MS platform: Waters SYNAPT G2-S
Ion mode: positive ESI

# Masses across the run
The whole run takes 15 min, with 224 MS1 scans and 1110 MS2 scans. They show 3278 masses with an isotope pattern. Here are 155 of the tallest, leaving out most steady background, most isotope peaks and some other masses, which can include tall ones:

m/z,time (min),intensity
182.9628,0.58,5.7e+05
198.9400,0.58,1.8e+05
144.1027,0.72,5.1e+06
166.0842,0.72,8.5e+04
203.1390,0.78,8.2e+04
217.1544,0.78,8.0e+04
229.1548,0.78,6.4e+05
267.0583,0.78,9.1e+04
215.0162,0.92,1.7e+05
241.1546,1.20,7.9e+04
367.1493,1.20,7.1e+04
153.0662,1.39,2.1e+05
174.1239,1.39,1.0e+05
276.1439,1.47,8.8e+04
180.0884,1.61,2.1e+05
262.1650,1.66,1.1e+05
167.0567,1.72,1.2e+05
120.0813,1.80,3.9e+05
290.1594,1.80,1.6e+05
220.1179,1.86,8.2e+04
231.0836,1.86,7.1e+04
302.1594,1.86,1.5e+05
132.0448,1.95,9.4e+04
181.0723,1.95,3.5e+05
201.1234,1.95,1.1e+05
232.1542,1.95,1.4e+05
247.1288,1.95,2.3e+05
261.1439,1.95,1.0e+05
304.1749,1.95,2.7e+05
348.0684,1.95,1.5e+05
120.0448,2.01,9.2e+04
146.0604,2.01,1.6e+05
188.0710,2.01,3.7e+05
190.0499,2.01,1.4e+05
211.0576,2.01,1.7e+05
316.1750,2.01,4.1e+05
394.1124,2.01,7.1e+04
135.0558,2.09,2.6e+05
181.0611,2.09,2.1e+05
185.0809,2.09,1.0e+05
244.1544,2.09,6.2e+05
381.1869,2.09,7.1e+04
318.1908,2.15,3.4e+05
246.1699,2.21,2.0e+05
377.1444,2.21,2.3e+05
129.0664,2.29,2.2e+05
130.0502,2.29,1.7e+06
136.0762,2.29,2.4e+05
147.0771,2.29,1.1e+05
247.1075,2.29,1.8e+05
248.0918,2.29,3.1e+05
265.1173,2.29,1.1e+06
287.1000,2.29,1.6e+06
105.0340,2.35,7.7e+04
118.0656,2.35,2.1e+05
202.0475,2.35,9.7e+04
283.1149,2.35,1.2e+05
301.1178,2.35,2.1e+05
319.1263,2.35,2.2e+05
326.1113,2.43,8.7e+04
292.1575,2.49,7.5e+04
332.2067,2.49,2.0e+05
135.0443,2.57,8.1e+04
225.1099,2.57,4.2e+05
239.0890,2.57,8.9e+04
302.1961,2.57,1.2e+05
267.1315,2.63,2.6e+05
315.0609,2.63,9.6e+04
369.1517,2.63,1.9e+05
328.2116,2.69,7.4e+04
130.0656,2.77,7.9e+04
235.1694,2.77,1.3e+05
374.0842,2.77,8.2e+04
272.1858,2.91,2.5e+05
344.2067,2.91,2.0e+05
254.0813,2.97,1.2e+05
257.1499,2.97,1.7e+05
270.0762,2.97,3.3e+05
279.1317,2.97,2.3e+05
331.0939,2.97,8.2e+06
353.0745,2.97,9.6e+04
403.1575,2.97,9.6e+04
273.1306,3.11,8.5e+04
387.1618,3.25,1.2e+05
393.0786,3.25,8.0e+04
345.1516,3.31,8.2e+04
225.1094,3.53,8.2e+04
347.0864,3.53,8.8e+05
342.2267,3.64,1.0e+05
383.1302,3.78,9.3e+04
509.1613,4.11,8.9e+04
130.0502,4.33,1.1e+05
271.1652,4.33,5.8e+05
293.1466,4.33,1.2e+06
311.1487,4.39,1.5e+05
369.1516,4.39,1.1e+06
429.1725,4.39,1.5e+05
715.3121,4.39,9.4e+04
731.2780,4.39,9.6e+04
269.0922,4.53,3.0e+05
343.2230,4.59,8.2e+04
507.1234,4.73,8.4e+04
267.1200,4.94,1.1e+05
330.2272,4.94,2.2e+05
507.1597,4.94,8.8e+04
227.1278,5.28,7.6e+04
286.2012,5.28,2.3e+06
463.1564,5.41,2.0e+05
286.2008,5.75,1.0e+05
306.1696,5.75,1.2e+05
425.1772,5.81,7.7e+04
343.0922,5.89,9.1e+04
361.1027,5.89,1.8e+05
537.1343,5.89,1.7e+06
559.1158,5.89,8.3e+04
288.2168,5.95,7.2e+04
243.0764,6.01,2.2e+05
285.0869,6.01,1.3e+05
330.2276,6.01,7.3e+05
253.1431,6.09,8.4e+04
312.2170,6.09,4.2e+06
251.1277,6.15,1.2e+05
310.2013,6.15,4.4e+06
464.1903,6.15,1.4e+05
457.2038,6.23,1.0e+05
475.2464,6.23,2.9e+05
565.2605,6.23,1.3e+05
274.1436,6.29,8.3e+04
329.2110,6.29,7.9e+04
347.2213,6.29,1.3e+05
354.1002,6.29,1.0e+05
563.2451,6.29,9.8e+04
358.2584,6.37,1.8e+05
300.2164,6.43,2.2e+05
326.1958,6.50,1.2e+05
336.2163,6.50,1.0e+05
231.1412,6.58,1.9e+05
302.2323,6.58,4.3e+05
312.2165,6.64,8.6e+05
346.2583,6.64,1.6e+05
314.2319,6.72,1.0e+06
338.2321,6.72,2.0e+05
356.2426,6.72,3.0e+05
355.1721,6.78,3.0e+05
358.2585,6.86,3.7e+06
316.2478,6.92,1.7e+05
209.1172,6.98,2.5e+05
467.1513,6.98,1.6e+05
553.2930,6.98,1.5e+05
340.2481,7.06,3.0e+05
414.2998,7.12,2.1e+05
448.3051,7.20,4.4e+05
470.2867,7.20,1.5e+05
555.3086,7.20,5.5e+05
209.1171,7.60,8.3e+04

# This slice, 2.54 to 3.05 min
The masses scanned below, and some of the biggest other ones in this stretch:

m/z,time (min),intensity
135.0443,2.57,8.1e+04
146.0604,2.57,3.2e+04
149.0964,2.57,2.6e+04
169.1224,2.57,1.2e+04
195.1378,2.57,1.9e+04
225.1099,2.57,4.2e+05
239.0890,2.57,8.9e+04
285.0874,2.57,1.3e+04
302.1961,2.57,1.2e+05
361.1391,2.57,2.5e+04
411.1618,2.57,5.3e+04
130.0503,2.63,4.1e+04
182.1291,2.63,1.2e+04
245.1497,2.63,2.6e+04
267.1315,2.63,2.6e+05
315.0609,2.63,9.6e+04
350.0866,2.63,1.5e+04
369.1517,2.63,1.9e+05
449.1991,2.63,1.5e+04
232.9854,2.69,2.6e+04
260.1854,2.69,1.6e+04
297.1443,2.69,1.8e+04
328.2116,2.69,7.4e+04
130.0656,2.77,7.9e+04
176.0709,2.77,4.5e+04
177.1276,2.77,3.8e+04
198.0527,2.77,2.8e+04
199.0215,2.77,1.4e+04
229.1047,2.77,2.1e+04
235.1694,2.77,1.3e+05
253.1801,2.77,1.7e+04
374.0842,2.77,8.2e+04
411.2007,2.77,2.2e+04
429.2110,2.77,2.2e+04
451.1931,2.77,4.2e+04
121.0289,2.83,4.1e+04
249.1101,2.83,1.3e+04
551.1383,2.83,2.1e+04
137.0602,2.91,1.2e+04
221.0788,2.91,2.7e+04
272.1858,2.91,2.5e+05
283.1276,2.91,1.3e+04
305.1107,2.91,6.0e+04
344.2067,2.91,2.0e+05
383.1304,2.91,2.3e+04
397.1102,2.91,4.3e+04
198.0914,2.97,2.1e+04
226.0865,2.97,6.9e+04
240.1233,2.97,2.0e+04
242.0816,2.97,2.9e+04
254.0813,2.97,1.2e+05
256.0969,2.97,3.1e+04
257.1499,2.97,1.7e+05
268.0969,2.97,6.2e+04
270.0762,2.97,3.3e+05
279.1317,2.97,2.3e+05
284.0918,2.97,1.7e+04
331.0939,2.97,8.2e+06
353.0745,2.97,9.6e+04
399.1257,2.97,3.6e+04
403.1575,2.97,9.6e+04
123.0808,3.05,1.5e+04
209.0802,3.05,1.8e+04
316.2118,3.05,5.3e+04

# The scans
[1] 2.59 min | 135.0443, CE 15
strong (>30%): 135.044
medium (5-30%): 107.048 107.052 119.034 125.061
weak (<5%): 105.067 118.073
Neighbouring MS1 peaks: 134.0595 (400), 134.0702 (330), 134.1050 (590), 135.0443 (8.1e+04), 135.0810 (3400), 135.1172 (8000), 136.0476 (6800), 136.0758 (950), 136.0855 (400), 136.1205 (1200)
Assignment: Ion formula probably C8H7O2+.

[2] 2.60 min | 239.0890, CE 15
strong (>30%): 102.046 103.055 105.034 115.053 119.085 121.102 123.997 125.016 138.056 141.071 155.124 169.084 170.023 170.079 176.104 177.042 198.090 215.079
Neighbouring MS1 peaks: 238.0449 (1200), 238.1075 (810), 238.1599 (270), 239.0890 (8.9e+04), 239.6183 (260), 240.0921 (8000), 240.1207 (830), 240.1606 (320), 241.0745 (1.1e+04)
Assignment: By mass alone: 103.055 C8H7+.

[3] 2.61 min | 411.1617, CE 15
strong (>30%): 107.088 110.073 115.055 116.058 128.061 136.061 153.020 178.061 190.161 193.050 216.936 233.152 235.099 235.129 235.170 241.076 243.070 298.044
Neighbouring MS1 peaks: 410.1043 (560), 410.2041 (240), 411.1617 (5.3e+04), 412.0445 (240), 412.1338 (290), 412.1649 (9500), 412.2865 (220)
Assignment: Mass differences fit C6H8O6 to 235.129. By mass alone: 115.055 C9H7+.

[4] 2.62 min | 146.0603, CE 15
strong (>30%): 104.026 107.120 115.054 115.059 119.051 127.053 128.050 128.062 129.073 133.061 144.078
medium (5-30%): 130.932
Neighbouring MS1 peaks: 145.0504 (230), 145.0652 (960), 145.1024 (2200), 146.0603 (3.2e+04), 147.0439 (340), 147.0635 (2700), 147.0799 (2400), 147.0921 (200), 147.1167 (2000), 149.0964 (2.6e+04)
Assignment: Ion formula probably C9H8NO+.

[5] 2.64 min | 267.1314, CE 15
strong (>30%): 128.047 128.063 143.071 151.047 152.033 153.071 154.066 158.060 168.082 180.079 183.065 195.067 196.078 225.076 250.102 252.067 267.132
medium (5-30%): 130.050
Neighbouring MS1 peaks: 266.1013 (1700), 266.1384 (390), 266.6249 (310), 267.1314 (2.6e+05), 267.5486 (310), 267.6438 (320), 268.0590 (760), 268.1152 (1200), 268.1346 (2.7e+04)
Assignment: Ion formula probably C11H20N2NaO4+. A better scan would help confirm this.

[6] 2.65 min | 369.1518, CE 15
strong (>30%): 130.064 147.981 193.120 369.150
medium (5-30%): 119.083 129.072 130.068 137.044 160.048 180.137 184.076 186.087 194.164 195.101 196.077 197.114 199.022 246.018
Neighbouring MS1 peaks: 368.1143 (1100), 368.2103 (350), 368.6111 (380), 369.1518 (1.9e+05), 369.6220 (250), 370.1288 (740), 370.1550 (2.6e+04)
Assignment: Ion formula probably C16H26NaO8+. A better scan would help confirm this.
Annotated peaks: 369.150: C16H26NaO8+ precursor; 199.022: C6H8NaO6+; 197.114: C9H18NaO3+; 195.101: C11H15O3+; 193.120: C10H18NaO2+; 137.044: C4H9O5+

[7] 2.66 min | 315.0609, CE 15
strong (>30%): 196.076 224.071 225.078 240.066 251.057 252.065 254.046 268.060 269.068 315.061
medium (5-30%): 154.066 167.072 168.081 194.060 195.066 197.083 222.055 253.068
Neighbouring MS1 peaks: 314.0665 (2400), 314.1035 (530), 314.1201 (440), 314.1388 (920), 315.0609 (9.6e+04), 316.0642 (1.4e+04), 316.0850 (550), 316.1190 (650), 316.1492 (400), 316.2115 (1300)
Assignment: C15H11N2O6+; most likely C15H10N2O6 as [M+H]+. No structure assigned.
Annotated peaks: 315.061: C15H11N2O6+ precursor; 254.046: C14H8NO4+ (CH3NO2 lost); 240.066: C14H10NO3+ (CHNO3 lost); 224.071: C14H10NO2+ (CHNO4 lost); 222.055: C14H8NO2+ (CH3NO4 lost); 196.076: C13H10NO+; 194.060: C13H8NO+; 168.081: C12H10N+; 154.066: C11H8N+

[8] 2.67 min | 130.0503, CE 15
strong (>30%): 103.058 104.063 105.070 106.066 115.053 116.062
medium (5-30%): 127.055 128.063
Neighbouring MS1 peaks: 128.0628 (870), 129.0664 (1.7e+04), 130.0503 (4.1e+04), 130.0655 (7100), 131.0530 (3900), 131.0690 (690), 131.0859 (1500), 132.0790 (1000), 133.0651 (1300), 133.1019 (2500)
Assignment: Comes out with scan 5, whose fragments include this mass, so it may be a piece broken off in the ion source. Going by this scan only: Ion formula probably C5H8NO3+. A better scan would help confirm this. Some main peaks are unassigned, so the spectrum may be mixed.

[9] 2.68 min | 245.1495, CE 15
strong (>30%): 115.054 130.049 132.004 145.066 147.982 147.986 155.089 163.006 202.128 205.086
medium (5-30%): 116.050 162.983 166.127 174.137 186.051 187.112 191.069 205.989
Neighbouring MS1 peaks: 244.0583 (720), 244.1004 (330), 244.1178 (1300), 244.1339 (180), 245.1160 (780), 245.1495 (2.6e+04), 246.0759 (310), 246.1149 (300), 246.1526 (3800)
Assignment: Ion formula probably C11H21N2O4+. This ion alone may not settle the call. Some main peaks are unassigned, so the spectrum may be mixed.

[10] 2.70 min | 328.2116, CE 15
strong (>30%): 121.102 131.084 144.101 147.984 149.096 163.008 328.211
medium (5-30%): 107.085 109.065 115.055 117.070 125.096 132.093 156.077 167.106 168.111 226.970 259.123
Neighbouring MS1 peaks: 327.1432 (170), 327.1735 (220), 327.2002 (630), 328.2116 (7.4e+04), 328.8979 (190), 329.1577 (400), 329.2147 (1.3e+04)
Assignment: Ion formula probably C17H30NO5+. The call may need more than this one scan.

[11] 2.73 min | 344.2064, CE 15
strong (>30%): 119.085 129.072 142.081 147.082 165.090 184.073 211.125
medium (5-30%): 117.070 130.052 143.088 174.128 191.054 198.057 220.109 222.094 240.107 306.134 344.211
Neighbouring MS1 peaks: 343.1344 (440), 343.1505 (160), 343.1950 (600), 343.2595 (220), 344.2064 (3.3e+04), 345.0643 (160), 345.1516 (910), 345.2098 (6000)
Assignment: By mass alone: 174.128 C12H16N+, 117.070 C9H9+.

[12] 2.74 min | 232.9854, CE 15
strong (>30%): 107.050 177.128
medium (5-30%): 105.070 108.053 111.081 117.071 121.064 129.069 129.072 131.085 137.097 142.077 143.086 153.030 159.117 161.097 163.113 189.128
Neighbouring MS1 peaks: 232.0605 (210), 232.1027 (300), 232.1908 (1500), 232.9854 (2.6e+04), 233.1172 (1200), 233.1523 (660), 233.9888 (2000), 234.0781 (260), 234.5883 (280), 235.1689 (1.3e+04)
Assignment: Unknown.

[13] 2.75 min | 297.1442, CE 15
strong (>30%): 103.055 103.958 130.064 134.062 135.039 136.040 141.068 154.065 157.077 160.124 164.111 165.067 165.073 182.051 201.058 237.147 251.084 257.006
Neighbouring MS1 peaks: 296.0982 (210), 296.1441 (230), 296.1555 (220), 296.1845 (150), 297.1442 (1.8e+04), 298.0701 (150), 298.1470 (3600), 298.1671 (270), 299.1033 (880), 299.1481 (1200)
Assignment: Ion formula probably C14H21N2O5+. A better scan would help confirm this.
Annotated peaks: 165.067: C8H9N2O2+; 157.077: C10H9N2+; 154.065: C11H8N+; 136.040: C7H6NO2+; 135.039: C3H7N2O4+; 130.064: C9H8N+; 103.055: C8H7+

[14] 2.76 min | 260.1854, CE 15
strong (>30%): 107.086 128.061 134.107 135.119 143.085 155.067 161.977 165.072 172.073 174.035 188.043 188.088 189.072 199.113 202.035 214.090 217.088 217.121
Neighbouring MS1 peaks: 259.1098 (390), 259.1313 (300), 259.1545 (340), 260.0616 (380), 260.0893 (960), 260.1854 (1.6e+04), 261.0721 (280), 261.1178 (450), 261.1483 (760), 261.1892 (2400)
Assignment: Unassigned.

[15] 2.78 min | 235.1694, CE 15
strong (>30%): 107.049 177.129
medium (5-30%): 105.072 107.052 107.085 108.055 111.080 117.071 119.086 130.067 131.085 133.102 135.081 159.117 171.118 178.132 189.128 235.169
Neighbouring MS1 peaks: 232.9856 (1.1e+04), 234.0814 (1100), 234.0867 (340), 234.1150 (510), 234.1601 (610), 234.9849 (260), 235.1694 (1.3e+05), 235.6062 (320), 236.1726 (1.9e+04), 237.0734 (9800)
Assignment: Ion formula C15H23O2+; adduct and structure open.
Annotated peaks: 235.169: C15H23O2+ precursor; 189.128: C13H17O+ (C2H6O lost); 177.129: C12H17O+ (C3H6O lost); 171.118: C13H15+; 159.117: C12H15+ (C3H8O2 lost); 135.081: C9H11O+; 133.102: C10H13+; 131.085: C10H11+; 119.086: C9H11+; 117.071: C9H9+; 111.080: C7H11O+; 107.085: C8H11+; 107.049: C7H7O+

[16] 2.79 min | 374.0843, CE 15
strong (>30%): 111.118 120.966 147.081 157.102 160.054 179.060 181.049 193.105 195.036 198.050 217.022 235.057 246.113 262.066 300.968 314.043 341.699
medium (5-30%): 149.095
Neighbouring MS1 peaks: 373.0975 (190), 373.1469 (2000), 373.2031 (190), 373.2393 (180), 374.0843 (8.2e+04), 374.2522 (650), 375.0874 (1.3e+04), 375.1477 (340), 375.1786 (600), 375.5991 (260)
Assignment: Mass differences fit C6H8O6 to 198.050. By mass alone: 157.102 C12H13+, 111.118 C8H15+.

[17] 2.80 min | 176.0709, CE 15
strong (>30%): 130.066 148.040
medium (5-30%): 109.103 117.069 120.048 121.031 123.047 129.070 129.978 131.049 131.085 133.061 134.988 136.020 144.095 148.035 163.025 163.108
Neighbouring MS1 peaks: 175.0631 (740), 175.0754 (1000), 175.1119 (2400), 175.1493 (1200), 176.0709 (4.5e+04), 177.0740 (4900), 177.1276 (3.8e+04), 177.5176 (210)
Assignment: C10H10NO2+; most likely C10H9NO2 as [M+H]+. No structure assigned.
Annotated peaks: 148.040: C8H6NO2+ (C2H4 lost); 131.049: C9H7O+ (CH3NO lost); 130.066: C9H8N+ (CH2O2 lost); 117.069: C9H9+ (CHNO2 lost)

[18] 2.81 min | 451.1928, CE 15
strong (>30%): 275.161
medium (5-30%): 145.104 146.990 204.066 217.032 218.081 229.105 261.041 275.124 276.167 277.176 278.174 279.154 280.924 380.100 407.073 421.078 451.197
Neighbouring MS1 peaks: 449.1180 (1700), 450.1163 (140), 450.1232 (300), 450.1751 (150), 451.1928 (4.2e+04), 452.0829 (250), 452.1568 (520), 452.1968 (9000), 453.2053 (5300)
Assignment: Ion formula probably C21H32NaO9+.
Annotated peaks: 451.197: C21H32NaO9+ precursor; 277.176: C15H26NaO3+; 275.161: C15H24NaO3+; 275.124: C14H20NaO4+; 229.105: C9H18NaO5+; 217.032: C6H10NaO7+

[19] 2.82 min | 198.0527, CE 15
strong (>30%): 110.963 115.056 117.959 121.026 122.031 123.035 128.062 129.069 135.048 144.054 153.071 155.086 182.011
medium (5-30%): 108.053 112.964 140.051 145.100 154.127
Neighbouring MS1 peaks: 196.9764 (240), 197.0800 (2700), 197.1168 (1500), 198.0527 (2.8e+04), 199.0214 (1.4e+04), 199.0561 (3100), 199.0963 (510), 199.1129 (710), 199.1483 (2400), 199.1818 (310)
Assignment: Elutes with scan 17, and the two masses fit one molecule, C10H9NO2, as [M+H]+ there and [M+Na]+ here. So this ion is probably C10H9NNaO2+.

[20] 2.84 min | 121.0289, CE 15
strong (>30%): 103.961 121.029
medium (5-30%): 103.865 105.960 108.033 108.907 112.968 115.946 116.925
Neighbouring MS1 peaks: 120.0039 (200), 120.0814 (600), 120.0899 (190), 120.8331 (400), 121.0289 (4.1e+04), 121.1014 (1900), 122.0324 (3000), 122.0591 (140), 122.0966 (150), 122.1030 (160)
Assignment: Ion formula probably C7H5O2+. Possibly formed in the source.

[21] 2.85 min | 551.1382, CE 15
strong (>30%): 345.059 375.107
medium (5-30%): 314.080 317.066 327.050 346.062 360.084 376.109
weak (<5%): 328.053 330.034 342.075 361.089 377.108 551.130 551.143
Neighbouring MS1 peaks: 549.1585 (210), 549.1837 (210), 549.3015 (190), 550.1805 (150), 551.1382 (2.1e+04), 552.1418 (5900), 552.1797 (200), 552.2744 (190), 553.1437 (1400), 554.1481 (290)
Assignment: C25H27O14+; most likely C25H26O14 as [M+H]+. No structure assigned. Likely class: Flavonoids.
Annotated peaks: 551.143: C25H27O14+ precursor; 375.107: C19H19O8+; 345.059: C17H13O8+; 327.050: C17H11O7+; 317.066: C16H13O7+

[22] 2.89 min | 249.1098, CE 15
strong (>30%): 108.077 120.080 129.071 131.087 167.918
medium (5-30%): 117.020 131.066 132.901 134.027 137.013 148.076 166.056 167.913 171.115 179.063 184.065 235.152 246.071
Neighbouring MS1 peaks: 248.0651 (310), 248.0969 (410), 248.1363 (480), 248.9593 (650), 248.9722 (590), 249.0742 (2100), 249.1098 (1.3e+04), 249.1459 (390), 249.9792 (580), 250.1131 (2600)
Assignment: Unknown.

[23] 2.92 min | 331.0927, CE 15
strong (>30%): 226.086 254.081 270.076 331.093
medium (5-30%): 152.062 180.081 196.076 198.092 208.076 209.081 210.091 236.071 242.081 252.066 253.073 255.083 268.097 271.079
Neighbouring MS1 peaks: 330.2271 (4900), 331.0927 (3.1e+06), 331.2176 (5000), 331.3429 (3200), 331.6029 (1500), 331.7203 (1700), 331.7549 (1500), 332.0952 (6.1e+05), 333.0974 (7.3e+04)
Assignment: [M+H]+ of C16H14N2O6; a weak lead is COC(=O)c1c(C)nc(C)c(C(=O)O)c1-c1ccccc1[N+](=O)[O-] or something close to it.
Annotated peaks: 331.093: C16H15N2O6+ precursor; 270.076: C15H12NO4+ (CH3NO2 lost); 254.081: C15H12NO3+ (CH3NO3 lost); 252.066: C15H10NO3+ (CH5NO3 lost); 242.081: C14H12NO3+ (C2H3NO3 lost); 236.071: C15H10NO2+ (CH5NO4 lost); 226.086: C14H12NO2+; 210.091: C14H12NO+; 208.076: C14H10NO+; 198.092: C13H12NO+; 196.076: C13H10NO+; 180.081: C13H10N+
Structure candidates for C16H14N2O6 [M+H]+, most likely first: COC(=O)c1c(C)nc(C)c(C(=O)O)c1-c1ccccc1[N+](=O)[O-] 41%; other 59%

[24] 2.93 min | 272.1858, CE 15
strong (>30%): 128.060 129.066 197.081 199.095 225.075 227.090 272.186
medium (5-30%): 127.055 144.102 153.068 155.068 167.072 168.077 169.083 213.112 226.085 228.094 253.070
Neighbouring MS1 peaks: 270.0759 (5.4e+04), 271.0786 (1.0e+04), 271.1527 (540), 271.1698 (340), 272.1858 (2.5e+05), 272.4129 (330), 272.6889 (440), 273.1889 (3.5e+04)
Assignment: Ion formula probably C14H26NO4+. The call may need more than this one scan.

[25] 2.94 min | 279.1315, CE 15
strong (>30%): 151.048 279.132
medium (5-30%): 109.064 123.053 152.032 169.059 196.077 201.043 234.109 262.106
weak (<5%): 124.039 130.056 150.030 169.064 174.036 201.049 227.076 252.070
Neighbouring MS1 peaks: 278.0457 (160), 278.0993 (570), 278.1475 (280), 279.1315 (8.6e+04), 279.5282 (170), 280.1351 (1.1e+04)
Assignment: C12H20N2NaO4+; most likely C12H20N2O4 as [M+Na]+. No structure assigned. Likely class: Carboxylic acids and derivatives.
Annotated peaks: 279.132: C12H20N2NaO4+ precursor; 262.106: C12H17NNaO4+ (NH3 lost); 234.109: C11H17NNaO3+ (CH3NO lost); 169.059: C5H10N2NaO3+; 152.032: C5H7NNaO3+; 151.048: C5H8N2NaO2+; 124.039: C6H6NO2+; 123.053: C4H8N2NaO+
Structure candidates for C12H20N2O4 [M+Na]+, most likely first: C=CCCCCC(=O)NC(CCC(N)=O)C(=O)O (in silico) 10%; other 90%

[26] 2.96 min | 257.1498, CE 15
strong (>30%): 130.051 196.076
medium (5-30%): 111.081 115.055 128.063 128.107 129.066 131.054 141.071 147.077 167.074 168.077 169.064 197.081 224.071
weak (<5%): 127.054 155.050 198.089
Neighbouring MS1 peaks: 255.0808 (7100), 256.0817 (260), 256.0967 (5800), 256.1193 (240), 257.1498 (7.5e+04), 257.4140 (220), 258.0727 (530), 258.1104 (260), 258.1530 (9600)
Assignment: Appears at about the same time as scan 25, and the two masses fit one molecule, C12H20N2O4, as [M+Na]+ there and [M+H]+ here. So this ion is probably C12H21N2O4+.
Annotated peaks: 147.077: C5H11N2O3+; 141.071: C11H9+; 130.051: C5H8NO3+; 129.066: C5H9N2O2+; 128.107: C7H14NO+; 127.054: C10H7+; 115.055: C9H7+; 111.081: C7H11O+

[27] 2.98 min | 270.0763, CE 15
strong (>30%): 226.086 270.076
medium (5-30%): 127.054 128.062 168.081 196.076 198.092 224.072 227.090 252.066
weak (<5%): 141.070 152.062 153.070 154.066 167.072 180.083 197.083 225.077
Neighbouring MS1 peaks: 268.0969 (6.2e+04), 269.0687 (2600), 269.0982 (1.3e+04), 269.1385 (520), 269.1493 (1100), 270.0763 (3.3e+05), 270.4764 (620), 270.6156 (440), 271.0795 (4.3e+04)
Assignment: Comes out with scan 23, which has this ion among its fragments, so it may be a piece formed before the scan. From this scan alone: Ion formula C15H12NO4+; adduct and structure open.
Annotated peaks: 270.076: C15H12NO4+ precursor; 252.066: C15H10NO3+ (H2O lost); 226.086: C14H12NO2+ (CO2 lost); 224.072: C14H10NO2+ (CH2O2 lost); 198.092: C13H12NO+ (C2O3 lost); 196.076: C13H10NO+ (C2H2O3 lost); 168.081: C12H10N+; 154.066: C11H8N+; 153.070: C12H9+; 141.070: C11H9+; 127.054: C10H7+

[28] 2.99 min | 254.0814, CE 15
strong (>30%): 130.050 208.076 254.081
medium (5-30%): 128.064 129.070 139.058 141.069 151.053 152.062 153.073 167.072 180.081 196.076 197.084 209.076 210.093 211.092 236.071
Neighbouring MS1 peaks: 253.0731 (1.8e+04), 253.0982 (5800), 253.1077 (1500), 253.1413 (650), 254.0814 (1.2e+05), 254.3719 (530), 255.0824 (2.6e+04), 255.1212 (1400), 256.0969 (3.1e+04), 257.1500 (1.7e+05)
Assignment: Elutes with scan 23, whose fragments include this mass, so it may be a piece formed before the scan. From this scan alone: C15H12NO3+; most likely C15H11NO3 as [M+H]+. No structure assigned.
Annotated peaks: 254.081: C15H12NO3+ precursor; 236.071: C15H10NO2+ (H2O lost); 208.076: C14H10NO+ (CH2O2 lost); 196.076: C13H10NO+ (C2H2O2 lost); 180.081: C13H10N+ (C2H2O3 lost); 151.053: C12H7+; 141.069: C11H9+; 129.070: C10H9+

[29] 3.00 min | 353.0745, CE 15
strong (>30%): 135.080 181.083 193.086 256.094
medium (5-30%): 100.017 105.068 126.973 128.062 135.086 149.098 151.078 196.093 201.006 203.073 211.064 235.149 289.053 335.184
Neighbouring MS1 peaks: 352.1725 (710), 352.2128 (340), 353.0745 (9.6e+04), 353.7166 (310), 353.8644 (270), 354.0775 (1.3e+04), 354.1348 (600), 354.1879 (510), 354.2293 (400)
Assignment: Comes out with scan 23, and together they fit one molecule, C16H14N2O6, as [M+H]+ there and [M+Na]+ here. The ion is then C16H14N2NaO6+.

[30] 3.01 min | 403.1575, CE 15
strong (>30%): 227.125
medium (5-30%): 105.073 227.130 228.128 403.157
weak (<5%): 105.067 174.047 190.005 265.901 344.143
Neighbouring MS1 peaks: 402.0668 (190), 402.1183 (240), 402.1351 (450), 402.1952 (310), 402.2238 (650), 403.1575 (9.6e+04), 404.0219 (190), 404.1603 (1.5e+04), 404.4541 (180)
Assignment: Ion formula C16H28NaO10+; adduct and structure open. A better scan would help confirm this.
Annotated peaks: 403.157: C16H28NaO10+ precursor; 227.125: C10H20NaO4+

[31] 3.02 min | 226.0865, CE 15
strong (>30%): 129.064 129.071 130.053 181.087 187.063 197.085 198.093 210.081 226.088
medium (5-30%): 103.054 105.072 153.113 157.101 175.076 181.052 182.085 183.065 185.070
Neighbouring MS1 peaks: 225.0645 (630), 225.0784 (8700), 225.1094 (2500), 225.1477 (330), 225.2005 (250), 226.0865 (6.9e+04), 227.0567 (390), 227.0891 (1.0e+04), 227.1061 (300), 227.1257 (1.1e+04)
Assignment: Appears at about the same time as scan 23, which has this ion among its fragments, so it may be a piece formed before the scan. From this scan alone: Ion formula probably C14H12NO2+. Some main peaks are unassigned, so the spectrum may be mixed.

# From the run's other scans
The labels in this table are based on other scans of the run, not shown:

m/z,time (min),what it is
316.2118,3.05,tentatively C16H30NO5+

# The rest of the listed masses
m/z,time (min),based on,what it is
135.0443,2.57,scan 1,tentatively C8H7O2+
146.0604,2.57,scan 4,tentatively C9H8NO+
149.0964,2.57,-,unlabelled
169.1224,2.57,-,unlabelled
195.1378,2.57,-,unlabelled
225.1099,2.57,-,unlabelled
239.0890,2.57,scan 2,unlabelled
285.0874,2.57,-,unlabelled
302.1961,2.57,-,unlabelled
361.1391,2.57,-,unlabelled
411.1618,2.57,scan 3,unlabelled
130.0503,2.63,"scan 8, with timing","C5H8NO3+, probably an in-source fragment of the molecule that gives 267.1315 (tentatively C11H20N2NaO4+)"
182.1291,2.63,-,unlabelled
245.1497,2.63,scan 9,tentatively C11H21N2O4+ (the spectrum may be mixed)
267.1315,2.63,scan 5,tentatively C11H20N2NaO4+
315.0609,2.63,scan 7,probably C15H10N2O6 [M+H]+
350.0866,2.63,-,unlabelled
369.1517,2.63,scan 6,tentatively C16H26NaO8+
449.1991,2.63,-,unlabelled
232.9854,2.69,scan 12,unlabelled
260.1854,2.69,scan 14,unlabelled
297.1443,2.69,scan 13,tentatively C14H21N2O5+
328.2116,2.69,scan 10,tentatively C17H30NO5+
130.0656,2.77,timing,probably an in-source fragment of the molecule that gives 176.0709 (C10H9NO2)
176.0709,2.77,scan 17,probably C10H9NO2 [M+H]+
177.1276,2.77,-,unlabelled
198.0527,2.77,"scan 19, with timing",probably [M+Na]+ of the molecule that gives 176.0709 (C10H9NO2)
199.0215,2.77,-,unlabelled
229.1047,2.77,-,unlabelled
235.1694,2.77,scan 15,C15H23O2+
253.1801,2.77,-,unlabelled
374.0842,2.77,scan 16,unlabelled
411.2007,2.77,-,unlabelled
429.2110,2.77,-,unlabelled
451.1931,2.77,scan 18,tentatively C21H32NaO9+
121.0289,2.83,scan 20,tentatively C7H5O2+
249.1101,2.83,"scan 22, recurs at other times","unlabelled (perhaps background, or a peak's tail)"
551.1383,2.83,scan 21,probably C25H26O14 [M+H]+
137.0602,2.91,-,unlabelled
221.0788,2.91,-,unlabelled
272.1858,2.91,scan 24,tentatively C14H26NO4+
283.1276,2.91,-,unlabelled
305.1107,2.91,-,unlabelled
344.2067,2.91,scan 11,unlabelled
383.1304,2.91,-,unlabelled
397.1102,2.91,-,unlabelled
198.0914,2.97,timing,probably an in-source fragment of the molecule that gives 331.0939 (C16H14N2O6)
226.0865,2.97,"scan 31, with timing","C14H12NO2+, probably an in-source fragment of the molecule that gives 331.0939 (C16H14N2O6)"
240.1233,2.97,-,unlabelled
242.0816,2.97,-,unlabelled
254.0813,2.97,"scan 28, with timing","C15H12NO3+, probably an in-source fragment of the molecule that gives 331.0939 (C16H14N2O6)"
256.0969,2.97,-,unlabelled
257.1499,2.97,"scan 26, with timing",probably [M+H]+ of the molecule that gives 279.1317 (C12H20N2O4)
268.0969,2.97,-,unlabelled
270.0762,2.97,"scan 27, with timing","C15H12NO4+, probably an in-source fragment of the molecule that gives 331.0939 (C16H14N2O6)"
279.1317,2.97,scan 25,probably C12H20N2O4 [M+Na]+
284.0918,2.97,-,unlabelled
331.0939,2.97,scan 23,"tentatively COC(=O)c1c(C)nc(C)c(C(=O)O)c1-c1ccccc1[N+](=O)[O-] or an isomer, C16H14N2O6 [M+H]+"
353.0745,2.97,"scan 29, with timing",probably [M+Na]+ of the molecule that gives 331.0939 (C16H14N2O6)
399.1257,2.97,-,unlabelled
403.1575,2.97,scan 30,probably C16H28NaO10+
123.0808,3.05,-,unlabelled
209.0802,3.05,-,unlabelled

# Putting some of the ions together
- At 2.77 min, 3 masses probably come from one molecule, C10H9NO2: 176.0709 [M+H]+, 198.0527 [M+Na]+ and 130.0656 fragment.
- At 2.97 min, 6 masses probably come from one molecule, tentatively COC(=O)c1c(C)nc(C)c(C(=O)O)c1-c1ccccc1[N+](=O)[O-] or an isomer (C16H14N2O6): 331.0939 [M+H]+, 353.0745 [M+Na]+, 198.0914 fragment, 226.0865 fragment, 254.0813 fragment and 270.0762 fragment.
- At 2.97 min, 2 masses probably come from one molecule, C12H20N2O4: 279.1317 [M+Na]+ and 257.1499 [M+H]+.